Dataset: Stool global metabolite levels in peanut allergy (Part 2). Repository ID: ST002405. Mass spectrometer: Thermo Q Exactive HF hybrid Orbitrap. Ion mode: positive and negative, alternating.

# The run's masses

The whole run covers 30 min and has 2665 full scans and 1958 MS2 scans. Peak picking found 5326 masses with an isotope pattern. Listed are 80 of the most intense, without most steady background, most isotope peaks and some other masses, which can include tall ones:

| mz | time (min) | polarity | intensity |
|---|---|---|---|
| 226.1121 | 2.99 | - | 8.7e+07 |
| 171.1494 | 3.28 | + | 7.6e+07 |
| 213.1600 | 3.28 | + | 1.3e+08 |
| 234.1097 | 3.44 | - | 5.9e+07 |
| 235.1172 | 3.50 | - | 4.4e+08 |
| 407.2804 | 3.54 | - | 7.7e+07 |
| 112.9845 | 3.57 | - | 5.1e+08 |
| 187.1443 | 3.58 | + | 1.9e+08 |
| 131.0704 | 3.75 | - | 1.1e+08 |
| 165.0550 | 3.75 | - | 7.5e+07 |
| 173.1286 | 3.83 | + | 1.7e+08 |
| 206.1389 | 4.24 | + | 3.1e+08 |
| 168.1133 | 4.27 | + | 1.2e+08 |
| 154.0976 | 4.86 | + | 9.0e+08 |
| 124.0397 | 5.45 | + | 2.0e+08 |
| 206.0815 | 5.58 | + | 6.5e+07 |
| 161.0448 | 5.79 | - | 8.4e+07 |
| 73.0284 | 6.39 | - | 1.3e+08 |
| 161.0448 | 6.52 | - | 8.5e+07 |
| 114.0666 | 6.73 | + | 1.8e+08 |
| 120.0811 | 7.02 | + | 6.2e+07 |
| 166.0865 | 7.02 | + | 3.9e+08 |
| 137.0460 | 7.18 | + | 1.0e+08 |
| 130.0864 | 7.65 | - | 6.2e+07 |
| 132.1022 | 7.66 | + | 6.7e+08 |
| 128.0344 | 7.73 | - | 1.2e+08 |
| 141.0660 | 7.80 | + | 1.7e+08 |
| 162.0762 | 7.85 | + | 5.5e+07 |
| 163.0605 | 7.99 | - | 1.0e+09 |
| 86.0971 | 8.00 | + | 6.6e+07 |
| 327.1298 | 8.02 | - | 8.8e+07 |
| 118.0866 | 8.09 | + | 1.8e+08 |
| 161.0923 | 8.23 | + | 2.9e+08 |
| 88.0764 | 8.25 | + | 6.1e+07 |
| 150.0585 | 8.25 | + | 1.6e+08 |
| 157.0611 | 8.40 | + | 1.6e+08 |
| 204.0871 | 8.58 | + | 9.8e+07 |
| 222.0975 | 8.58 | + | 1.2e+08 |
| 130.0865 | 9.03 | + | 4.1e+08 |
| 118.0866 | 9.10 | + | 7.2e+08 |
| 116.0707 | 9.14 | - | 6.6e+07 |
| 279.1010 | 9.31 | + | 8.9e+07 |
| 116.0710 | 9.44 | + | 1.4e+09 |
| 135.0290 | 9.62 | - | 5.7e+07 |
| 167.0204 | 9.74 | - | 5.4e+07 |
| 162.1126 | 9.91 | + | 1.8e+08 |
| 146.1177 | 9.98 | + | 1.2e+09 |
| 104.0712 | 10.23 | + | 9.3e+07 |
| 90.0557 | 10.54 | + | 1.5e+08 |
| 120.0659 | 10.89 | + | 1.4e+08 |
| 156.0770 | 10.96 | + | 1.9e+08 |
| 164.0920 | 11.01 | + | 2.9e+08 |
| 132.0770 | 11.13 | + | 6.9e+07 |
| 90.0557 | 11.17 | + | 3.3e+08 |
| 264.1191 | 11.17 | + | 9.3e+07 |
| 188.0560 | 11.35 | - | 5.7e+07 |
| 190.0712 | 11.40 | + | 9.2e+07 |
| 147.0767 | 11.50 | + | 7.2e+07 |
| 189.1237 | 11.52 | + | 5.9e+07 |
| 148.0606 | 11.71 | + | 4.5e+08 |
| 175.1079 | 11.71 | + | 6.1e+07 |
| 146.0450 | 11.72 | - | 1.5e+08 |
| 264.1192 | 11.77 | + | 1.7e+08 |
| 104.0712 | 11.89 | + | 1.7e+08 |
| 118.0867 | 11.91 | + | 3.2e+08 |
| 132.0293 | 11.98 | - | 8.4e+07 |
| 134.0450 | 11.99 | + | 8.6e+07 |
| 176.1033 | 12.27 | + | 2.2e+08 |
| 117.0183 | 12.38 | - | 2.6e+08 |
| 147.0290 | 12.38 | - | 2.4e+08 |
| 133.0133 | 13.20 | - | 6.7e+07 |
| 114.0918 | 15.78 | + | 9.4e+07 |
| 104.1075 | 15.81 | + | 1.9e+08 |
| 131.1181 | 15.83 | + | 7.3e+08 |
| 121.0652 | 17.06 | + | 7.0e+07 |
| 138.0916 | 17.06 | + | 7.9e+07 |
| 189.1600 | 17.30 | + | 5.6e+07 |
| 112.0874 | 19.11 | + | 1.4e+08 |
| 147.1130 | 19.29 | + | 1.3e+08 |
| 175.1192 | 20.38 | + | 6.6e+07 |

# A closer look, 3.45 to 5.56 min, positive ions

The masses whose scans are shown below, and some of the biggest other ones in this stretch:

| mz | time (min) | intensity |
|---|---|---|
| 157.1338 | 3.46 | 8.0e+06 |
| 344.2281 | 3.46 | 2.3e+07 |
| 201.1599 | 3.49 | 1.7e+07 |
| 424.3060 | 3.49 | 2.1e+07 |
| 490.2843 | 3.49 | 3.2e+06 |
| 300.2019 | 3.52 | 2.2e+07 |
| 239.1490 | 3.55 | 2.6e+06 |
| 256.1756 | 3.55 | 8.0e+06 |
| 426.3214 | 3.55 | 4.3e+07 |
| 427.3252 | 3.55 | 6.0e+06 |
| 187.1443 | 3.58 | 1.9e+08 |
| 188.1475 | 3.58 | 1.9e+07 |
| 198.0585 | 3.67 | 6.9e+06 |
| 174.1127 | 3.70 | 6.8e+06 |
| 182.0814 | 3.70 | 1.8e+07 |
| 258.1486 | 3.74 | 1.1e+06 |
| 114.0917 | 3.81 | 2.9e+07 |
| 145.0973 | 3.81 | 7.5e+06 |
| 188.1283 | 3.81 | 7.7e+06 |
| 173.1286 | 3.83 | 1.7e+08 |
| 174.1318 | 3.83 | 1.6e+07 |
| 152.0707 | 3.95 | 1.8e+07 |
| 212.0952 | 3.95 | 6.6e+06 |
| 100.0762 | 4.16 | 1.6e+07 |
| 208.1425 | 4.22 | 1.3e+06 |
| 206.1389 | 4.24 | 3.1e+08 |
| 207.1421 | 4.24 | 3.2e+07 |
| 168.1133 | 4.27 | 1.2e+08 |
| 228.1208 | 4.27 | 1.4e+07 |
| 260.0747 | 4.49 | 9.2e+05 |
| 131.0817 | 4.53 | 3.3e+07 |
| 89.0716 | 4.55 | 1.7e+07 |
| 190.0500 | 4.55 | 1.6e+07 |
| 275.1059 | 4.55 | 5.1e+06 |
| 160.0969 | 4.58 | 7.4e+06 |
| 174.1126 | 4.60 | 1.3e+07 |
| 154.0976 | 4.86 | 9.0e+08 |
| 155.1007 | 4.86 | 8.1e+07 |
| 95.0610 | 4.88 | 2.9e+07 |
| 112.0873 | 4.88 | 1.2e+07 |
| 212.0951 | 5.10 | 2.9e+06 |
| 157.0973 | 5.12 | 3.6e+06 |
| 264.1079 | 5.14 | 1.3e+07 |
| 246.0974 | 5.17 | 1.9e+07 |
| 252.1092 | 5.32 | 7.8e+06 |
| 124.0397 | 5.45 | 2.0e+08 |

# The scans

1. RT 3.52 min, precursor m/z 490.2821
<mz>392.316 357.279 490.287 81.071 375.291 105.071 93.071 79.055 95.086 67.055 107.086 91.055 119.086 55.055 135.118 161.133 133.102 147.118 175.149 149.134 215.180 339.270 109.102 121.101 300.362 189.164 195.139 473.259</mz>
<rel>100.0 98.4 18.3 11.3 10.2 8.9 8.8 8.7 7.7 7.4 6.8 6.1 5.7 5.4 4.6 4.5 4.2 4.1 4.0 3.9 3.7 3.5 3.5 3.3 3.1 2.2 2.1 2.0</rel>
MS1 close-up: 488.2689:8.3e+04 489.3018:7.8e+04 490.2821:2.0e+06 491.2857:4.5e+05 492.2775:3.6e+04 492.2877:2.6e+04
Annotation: Fragments with one fitting formula: 119.086 C9H11+, 107.086 C8H11+, 105.071 C8H9+, 95.086 C7H11+, 93.071 C7H9+, 91.055 C7H7+, 81.071 C6H9+, 79.055 C6H7+, 67.055 C5H7+, 55.055 C4H7+. No formula scored well. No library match.

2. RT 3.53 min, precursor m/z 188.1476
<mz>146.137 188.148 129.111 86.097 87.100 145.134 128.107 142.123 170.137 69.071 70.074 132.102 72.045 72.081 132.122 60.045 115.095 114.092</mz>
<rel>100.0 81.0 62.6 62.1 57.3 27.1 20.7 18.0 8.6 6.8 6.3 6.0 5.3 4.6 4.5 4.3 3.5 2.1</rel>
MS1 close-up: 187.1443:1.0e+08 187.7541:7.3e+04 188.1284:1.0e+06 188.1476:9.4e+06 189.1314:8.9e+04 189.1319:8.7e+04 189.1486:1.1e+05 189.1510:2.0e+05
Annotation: The ion is C9H19N2O2+. The selected precursor is its M+1 isotope peak.

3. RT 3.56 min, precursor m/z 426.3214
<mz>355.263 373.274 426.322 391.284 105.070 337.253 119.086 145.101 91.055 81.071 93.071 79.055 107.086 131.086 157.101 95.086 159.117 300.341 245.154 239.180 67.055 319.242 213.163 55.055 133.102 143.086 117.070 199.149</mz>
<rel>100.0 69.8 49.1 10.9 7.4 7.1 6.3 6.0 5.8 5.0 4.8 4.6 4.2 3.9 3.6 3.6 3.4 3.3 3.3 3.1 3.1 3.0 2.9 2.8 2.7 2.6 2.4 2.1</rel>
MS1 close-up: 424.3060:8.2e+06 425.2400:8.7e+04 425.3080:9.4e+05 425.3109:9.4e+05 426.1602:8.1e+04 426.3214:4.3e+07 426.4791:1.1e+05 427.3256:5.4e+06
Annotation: [M+NH4]+ of C24H40O5; best candidate, uncertain: Muricholic acid, CC(CCC(=O)O)C1CCC2C3C(O)C(O)C4CC(O)CCC4(C)C3CCC12C. (p = 0.59). Likely class: Steroids and steroid derivatives.
Peaks:
  79.055 = C6H7+
  81.071 = C6H9+
  91.055 = C7H7+
  93.071 = C7H9+
  105.070 = C8H9+
  107.086 = C8H11+
  119.086 = C9H11+
  145.101 = C11H13+
  337.253 = C24H33O+
  355.263 = C24H35O2+
  373.274 = C24H37O3+ loss of 2 H2O + NH3
  391.284 = C24H39O4+ loss of H2O + NH3
  426.322 = precursor
Structure candidates for C24H40O5 [M+NH4]+, most likely first:
  Muricholic acid, CC(CCC(=O)O)C1CCC2C3C(O)C(O)C4CC(O)CCC4(C)C3CCC12C 0.59
  CC(CCC(=O)O)C1CCC2C3C(O)CC4CC(O)CCC4(C)C3C(O)CC12C 0.05
  something else 0.36

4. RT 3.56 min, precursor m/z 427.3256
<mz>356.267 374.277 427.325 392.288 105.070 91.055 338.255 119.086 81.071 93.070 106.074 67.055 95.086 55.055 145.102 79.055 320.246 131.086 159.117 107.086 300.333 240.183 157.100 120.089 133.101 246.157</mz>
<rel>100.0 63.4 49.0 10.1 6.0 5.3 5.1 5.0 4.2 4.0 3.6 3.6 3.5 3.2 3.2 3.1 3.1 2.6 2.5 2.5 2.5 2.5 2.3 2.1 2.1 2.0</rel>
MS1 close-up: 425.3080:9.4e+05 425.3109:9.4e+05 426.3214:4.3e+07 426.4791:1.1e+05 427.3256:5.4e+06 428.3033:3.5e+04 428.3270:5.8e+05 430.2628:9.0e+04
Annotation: The ion is C24H44NO5+. The selected precursor is its M+1 isotope peak.

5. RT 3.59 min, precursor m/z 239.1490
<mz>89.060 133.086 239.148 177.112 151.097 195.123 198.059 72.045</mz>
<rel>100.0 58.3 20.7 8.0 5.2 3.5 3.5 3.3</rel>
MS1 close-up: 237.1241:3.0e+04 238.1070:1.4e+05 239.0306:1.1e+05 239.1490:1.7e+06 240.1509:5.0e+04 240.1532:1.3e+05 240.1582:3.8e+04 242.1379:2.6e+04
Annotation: Likely pentaethylene glycol, OCCOCCOCCOCCOCCO (C10H22O6, [M+H]+). (p = 0.90). Likely class: Organooxygen compounds.
Peaks:
  89.060 = C4H9O2+ (piece *CCOCCO)
  133.086 = C6H13O3+ (piece *CCOCCOCCO)
  151.097 = C6H15O4+ (piece *OCCOCCOCCO)
  177.112 = C8H17O4+ (piece *CCOCCOCCOCCO)
  239.148 = precursor
Structure candidates for C10H22O6 [M+H]+, most likely first:
  pentaethylene glycol, OCCOCCOCCOCCOCCO 0.90
  something else 0.10

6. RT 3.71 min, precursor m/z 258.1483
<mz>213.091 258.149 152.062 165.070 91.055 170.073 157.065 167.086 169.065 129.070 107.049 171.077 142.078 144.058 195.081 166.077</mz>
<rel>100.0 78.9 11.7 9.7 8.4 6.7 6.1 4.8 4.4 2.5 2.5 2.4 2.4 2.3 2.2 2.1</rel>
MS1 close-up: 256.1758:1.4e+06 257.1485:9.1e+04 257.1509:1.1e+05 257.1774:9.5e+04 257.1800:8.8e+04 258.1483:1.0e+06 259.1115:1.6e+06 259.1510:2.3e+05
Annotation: Ion formula probably C16H20NO2+. (p = 0.79).
Peaks:
  91.055 = C7H7+
  152.062 = C12H8+•
  157.065 = C11H9O+
  165.070 = C13H9+
  167.086 = C13H11+ loss of C3H9NO2
  169.065 = C12H9O+ loss of C4H11NO
  213.091 = C14H13O2+ loss of C2H7N
  258.149 = precursor

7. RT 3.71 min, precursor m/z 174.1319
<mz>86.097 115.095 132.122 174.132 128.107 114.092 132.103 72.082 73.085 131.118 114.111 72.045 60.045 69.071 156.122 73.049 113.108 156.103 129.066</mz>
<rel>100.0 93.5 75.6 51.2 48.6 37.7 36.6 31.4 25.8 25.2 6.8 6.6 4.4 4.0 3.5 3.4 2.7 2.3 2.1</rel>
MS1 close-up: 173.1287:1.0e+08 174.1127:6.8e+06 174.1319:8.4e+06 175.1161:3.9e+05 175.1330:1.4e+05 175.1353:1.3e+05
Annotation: Likely N-(4-acetamidobutyl)acetamide, CC(=O)NCCCCNC(C)=O (C8H16N2O2, [M+H]+). (p = 0.73) Likely class: Carboxylic acids and derivatives. The selected precursor is its M+1 isotope peak.

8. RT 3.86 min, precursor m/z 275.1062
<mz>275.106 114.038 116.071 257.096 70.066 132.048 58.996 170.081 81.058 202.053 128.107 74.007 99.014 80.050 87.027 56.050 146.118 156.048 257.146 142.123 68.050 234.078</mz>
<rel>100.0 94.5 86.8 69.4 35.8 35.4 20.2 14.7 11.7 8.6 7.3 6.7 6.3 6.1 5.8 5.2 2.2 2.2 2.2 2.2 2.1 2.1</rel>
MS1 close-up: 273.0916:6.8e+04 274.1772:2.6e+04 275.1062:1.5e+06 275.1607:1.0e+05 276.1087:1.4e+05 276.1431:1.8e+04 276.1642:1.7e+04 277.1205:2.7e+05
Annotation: Ion C11H19N2O4S+, likely [M+H]+ of C11H18N2O4S; structure open. (p = 0.77). Likely class: Carboxylic acids and derivatives.
Peaks:
  56.050 = C3H6N+
  58.996 = C2H3S+
  70.066 = C4H8N+
  74.007 = C2H4NS+
  80.050 = C5H6N+
  87.027 = C4H7S+
  114.038 = C5H8NS+
  116.071 = C5H10NO2+
  128.107 = C7H14NO+
  132.048 = C5H10NOS+
  170.081 = C8H12NO3+
  202.053 = C8H12NO3S+ loss of C3H7NO
  257.096 = C11H17N2O3S+ loss of H2O
  275.106 = precursor

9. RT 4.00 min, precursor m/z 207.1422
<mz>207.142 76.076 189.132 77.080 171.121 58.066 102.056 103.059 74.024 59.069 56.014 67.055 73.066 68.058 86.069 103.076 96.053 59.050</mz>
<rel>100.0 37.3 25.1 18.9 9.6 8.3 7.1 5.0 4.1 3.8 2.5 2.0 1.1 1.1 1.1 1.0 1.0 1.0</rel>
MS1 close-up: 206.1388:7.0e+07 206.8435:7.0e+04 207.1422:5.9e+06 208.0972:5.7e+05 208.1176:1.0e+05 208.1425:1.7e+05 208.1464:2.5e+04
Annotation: The ion is C9H20NO4+. The selected precursor is its M+1 isotope peak.

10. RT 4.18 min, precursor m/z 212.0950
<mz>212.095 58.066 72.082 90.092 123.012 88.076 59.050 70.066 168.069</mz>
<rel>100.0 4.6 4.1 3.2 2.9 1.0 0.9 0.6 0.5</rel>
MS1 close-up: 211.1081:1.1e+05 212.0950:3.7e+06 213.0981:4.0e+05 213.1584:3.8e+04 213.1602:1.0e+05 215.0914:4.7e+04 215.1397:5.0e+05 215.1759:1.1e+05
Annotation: The ion is C7H18NO4S+. (p = 1.00). Likely class: Organic sulfonic acids and derivatives.
Peaks:
  58.066 = C3H8N+
  70.066 = C4H8N+
  72.082 = C4H10N+
  88.076 = C4H10NO+
  90.092 = C4H12NO+
  123.012 = C3H7O3S+ loss of C4H11NO
  168.069 = C5H14NO3S+ loss of C2H4O
  212.095 = precursor

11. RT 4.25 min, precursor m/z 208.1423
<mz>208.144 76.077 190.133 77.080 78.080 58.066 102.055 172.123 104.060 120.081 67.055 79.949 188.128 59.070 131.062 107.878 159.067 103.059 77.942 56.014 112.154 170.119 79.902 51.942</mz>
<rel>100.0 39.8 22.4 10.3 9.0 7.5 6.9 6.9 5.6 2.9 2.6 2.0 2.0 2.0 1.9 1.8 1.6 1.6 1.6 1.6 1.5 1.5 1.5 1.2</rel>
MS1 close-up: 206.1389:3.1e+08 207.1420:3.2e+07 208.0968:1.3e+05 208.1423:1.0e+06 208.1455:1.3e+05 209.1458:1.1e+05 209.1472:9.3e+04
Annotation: Fragments with one fitting formula: 76.077 C3H10NO+, 67.055 C5H7+, 58.066 C3H8N+. No formula scored well. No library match.

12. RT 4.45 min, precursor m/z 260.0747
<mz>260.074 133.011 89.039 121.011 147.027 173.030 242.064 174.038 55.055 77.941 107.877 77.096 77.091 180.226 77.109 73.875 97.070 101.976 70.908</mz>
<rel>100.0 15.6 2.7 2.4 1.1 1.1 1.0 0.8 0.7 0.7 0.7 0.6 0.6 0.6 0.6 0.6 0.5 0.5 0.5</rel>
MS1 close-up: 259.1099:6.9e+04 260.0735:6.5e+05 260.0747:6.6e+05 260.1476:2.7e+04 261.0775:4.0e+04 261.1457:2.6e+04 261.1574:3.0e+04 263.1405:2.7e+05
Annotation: Tentative formulas, best first: C14H14NO2S+, score 0.71; C8H15NNaO7+, score 0.27. Under C14H14NO2S+: fragment formulas: 242.064 C14H12NOS+, 174.038 C10H8NS+, 147.027 C9H7S+, 133.011 C8H5S+, 121.011 C7H5S+, 89.039 C7H5+, 55.055 C4H7+. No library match. The spectrum may be mixed.

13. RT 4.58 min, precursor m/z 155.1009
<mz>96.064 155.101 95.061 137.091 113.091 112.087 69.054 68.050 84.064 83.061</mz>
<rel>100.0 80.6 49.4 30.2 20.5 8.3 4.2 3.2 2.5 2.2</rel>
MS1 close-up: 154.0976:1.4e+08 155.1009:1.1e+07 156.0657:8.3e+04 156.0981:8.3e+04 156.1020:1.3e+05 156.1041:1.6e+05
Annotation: The ion is C7H12N3O+. The selected precursor is its M+1 isotope peak.

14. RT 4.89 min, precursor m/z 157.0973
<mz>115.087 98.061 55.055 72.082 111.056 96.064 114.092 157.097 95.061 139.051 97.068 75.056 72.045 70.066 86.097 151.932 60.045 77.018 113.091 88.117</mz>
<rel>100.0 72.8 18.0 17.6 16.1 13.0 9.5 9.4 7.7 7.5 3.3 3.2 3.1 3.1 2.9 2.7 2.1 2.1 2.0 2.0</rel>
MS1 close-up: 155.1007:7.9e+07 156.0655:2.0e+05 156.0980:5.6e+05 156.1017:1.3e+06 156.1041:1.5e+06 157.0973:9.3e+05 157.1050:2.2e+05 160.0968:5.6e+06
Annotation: Ion C7H13N2O2+, likely [M+H]+ of C7H12N2O2; structure open. (p = 0.78).
Peaks:
  55.055 = C4H7+
  72.082 = C4H10N+ loss of C3H3NO2
  95.061 = C5H7N2+ loss of C2H6O2
  98.061 = C5H8NO+ loss of C2H5NO
  111.056 = C5H7N2O+ loss of C2H6O
  114.092 = C6H12NO+ loss of HNCO
  115.087 = C5H11N2O+ loss of C2H2O
  157.097 = precursor

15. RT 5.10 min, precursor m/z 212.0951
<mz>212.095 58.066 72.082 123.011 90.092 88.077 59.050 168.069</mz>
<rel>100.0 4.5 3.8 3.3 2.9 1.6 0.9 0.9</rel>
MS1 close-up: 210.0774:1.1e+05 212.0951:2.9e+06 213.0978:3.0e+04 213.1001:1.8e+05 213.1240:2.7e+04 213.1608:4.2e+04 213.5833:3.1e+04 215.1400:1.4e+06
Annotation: The ion is C7H18NO4S+. (p = 1.00). Likely class: Organic sulfonic acids and derivatives.
Peaks:
  58.066 = C3H8N+
  59.050 = C3H7O+
  72.082 = C4H10N+
  88.077 = C4H10NO+
  90.092 = C4H12NO+
  123.011 = C3H7O3S+ loss of C4H11NO
  168.069 = C5H14NO3S+ loss of C2H4O
  212.095 = precursor

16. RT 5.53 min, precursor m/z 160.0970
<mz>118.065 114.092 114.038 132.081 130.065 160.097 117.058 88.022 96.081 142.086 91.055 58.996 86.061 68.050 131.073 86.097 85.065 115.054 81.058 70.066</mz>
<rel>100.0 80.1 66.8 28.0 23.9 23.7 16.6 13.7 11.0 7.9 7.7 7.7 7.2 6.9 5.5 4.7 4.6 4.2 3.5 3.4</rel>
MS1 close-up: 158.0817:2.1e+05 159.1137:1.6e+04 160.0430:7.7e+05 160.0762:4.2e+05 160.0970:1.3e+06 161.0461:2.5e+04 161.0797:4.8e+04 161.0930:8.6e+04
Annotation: The ion is C7H14NO3+. This scan alone may not settle the call. Some main peaks are unassigned, so the spectrum may be mixed.

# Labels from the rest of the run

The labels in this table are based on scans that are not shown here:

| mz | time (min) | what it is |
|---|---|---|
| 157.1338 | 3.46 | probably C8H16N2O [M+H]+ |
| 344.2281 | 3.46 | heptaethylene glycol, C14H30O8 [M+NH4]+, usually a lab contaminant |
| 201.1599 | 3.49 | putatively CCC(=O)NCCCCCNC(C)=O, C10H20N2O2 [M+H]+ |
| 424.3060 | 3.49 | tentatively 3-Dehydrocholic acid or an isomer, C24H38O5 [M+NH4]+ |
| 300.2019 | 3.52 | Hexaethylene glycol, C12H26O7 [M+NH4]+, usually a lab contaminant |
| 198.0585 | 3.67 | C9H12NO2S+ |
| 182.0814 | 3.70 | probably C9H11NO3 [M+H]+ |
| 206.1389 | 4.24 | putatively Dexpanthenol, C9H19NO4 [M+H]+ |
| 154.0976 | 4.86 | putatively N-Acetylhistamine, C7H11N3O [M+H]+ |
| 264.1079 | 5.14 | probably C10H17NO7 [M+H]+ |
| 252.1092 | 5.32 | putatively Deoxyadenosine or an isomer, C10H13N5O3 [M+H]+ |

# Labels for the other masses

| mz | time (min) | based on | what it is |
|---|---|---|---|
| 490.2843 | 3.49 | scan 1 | unassigned |
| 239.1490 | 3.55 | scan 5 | likely pentaethylene glycol, C10H22O6 [M+H]+, usually a lab contaminant |
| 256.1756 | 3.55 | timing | probably [M+NH4]+ of the molecule that gives 239.1490 (likely pentaethylene glycol), usually a lab contaminant |
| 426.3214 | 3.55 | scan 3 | tentatively Muricholic acid, C24H40O5 [M+NH4]+ |
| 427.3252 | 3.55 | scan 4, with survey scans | probably an isotope peak of 426.3214 |
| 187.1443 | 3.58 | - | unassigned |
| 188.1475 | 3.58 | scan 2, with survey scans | probably an isotope peak of 187.1443 |
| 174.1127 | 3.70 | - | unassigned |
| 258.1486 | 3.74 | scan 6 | tentatively C16H20NO2+ |
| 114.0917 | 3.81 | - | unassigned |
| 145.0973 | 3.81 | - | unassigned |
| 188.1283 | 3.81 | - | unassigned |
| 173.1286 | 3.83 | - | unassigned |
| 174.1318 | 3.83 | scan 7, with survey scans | probably an isotope peak of 173.1286 |
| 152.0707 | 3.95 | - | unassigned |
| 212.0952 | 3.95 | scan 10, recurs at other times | C7H18NO4S+ (perhaps background, or a peak's tail) |
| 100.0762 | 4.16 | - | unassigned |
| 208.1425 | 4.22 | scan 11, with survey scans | probably an isotope peak of 206.1389 |
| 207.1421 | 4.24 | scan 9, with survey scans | probably an isotope peak of 206.1389 |
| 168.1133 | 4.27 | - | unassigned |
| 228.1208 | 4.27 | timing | probably [M+Na]+ of the molecule that gives 206.1389 (putatively Dexpanthenol) |
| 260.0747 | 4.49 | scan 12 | unassigned |
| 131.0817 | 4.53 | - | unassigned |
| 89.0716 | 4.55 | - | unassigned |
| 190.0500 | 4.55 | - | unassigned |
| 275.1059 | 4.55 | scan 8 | probably C11H18N2O4S [M+H]+ |
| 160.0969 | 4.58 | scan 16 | probably C7H14NO3+ (the spectrum may be mixed) |
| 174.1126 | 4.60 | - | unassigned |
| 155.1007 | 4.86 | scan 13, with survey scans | probably an isotope peak of 154.0976 |
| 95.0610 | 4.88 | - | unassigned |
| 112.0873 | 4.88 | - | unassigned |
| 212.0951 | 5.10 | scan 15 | C7H18NO4S+ |
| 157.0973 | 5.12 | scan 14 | probably C7H12N2O2 [M+H]+ |
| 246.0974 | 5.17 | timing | probably [M+H-H2O]+ of the molecule that gives 264.1079 (C10H17NO7) |
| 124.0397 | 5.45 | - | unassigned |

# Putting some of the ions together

- At 3.55 min, 2 masses probably come from one molecule, likely pentaethylene glycol (C10H22O6), usually a lab contaminant: 239.1490 [M+H]+ and 256.1756 [M+NH4]+.
- At 4.24 min, 2 masses probably come from one molecule, putatively Dexpanthenol (C9H19NO4): 206.1389 [M+H]+ and 228.1208 [M+Na]+.
- At 5.14 min, 2 masses probably come from one molecule, C10H17NO7: 264.1079 [M+H]+ and 246.0974 [M+H-H2O]+.